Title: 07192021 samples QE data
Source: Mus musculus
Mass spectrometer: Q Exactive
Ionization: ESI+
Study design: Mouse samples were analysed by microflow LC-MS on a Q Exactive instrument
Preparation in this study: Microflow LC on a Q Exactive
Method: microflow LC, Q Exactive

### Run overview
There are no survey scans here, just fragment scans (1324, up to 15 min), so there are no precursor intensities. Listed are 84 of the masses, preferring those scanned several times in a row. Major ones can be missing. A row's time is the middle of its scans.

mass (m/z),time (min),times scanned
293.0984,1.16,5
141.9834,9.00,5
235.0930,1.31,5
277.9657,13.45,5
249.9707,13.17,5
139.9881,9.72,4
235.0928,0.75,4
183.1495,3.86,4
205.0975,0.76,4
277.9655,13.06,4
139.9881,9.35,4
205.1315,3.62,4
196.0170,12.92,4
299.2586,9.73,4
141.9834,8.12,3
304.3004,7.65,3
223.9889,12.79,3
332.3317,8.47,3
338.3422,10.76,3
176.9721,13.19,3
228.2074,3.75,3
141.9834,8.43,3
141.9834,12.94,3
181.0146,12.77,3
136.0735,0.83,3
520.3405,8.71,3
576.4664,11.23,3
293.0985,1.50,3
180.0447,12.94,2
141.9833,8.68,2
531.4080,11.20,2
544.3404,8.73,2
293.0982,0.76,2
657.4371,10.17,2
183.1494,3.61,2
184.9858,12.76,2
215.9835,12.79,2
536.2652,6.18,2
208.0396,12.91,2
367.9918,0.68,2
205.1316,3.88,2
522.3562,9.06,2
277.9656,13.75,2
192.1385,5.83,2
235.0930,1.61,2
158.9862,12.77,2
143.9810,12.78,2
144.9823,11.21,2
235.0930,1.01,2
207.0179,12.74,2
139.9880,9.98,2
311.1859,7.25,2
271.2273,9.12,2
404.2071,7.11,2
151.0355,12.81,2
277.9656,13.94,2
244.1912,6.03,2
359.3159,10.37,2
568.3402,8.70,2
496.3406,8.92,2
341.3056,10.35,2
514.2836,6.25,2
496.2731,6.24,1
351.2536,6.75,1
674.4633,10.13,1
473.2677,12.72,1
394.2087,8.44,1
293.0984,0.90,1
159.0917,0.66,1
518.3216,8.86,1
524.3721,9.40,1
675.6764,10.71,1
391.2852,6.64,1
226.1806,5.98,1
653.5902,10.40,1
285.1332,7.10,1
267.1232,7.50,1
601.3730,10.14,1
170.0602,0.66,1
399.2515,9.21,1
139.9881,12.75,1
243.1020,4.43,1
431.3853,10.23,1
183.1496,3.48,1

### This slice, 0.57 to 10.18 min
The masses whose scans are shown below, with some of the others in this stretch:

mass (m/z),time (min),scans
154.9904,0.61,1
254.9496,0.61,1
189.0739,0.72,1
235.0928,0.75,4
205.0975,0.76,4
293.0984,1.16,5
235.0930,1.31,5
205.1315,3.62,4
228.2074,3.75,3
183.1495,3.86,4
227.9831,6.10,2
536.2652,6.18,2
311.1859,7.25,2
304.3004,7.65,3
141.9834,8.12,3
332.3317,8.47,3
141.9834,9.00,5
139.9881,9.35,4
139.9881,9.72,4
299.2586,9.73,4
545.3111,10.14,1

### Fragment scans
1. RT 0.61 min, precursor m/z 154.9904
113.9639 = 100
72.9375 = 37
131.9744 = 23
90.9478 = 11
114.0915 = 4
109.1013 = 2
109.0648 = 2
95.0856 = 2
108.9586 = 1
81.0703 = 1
Reads as inorganic or metal-containing ion. (p = 0.80)

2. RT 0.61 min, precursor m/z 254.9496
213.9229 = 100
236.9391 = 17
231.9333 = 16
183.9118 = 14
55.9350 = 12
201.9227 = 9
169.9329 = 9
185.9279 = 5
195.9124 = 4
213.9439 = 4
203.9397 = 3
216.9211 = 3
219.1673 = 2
Reads as inorganic or metal-containing ion. (p = 0.80)

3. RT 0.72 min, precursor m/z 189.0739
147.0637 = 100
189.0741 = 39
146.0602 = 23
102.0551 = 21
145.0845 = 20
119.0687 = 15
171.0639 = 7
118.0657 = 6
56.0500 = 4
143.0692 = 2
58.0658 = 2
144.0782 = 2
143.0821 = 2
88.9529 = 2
Reads as siloxane background ion. (p = 0.95)

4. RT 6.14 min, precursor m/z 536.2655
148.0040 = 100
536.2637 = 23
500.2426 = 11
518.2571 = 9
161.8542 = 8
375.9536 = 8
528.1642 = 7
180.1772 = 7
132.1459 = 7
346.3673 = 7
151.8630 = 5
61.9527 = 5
The ion is C26H43NNaO7S+. A better scan would help confirm this. (p = 0.95).
Structure candidates for C26H43NO7S [M+Na]+, most likely first: CC(C=CC(=O)NCCS(=O)(=O)O)C1CCC2C3C(O)C(O)C4CC(O)CCC4(C)C3CCC12C: 0.07; 7-oxo-taurodeoxycholate, CC(CCC(=O)NCCS(=O)(=O)O)C1CCC2C3C(=O)CC4CC(O)CCC4(C)C3CC(O)C12C: 0.04; CC(CCC(=O)NCCS(=O)(=O)O)C1CCC2C3C(O)CC4CC(O)CCC4(C)C3CC(=O)C12C: 0.03; something else: 0.86

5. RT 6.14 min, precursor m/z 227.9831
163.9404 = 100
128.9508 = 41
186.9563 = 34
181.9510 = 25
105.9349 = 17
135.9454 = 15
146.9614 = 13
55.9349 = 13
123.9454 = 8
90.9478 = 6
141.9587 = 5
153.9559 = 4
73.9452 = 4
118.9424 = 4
Reads as inorganic or metal-containing ion. (p = 0.80)

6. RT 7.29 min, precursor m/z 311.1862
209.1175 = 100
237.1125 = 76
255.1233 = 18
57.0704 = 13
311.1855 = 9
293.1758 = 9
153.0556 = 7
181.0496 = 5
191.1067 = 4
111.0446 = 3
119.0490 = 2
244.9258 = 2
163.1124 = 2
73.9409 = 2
C17H27O5+; most likely C17H26O5 as [M+H]+. No structure assigned. (p = 0.83).
Assigned peaks: m/z 57.0704 C4H9+; m/z 153.0556 C8H9O3+; m/z 181.0496 C9H9O4+; m/z 209.1175 C12H17O3+; m/z 237.1125 C13H17O4+ (loss of C4H10O); m/z 255.1233 C13H19O5+ (loss of C4H8); m/z 293.1758 C17H25O4+ (loss of H2O); m/z 311.1855 C17H27O5+ precursor

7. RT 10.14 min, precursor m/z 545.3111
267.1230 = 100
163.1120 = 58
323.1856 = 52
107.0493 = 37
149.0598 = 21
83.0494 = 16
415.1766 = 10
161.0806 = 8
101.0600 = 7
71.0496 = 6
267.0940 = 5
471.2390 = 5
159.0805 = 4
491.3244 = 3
Likely CC(C)(C)c1cc(CCC(=O)OCC(CO)(CO)COC(=O)CCc2ccc(O)c(C(C)(C)C)c2)ccc1O (C31H44O8, [M+H]+). (p = 0.72). Likely class: Benzene and substituted derivatives.
Structure candidates for C31H44O8 [M+H]+, most likely first: CC(C)(C)c1cc(CCC(=O)OCC(CO)(CO)COC(=O)CCc2ccc(O)c(C(C)(C)C)c2)ccc1O: 0.72; something else: 0.28
Assigned peaks: m/z 71.0496 C4H7O+; m/z 83.0494 C5H7O+; m/z 101.0600 C5H9O2+; m/z 107.0493 C7H7O+ hydroxybenzyl; m/z 149.0598 C9H9O2+; m/z 159.0805 C11H11O+; m/z 161.0806 C7H13O4+; m/z 163.1120 C11H15O+ from *Cc1ccc(O)c(C(C)(C)C)c1; m/z 267.1230 C14H19O5+; m/z 323.1856 C18H27O5+ from *CC(CO)(CO)COC(=O)CCc1ccc(O)c(C(C)(C)C)c1; m/z 415.1766 C23H27O7+; m/z 471.2390 C27H35O7+ (loss of C4H10O)

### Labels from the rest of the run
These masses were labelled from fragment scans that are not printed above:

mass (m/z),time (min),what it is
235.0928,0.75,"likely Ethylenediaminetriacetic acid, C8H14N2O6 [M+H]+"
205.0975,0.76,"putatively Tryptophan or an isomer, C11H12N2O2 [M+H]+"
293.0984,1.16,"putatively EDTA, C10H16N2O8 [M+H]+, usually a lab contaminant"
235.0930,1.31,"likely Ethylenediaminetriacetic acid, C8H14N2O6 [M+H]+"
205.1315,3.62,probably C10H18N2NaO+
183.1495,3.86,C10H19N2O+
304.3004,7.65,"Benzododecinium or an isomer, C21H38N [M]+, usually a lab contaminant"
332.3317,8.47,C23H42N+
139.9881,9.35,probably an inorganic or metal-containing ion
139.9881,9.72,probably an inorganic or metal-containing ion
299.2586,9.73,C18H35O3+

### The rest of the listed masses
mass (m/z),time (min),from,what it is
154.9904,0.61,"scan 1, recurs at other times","probably an inorganic or metal-containing ion (perhaps background, or a peak's tail)"
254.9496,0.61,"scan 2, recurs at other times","probably an inorganic or metal-containing ion (perhaps background, or a peak's tail)"
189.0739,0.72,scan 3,probably a siloxane background ion
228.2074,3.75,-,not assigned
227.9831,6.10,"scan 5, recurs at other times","probably an inorganic or metal-containing ion (perhaps background, or a peak's tail)"
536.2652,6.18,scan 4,probably C26H43NNaO7S+
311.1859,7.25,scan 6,probably C17H26O5 [M+H]+
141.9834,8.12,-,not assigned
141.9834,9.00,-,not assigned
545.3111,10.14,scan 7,"likely CC(C)(C)c1cc(CCC(=O)OCC(CO)(CO)COC(=O)CCc2ccc(O)c(C(C)(C)C)c2)ccc1O, C31H44O8 [M+H]+, usually a lab contaminant"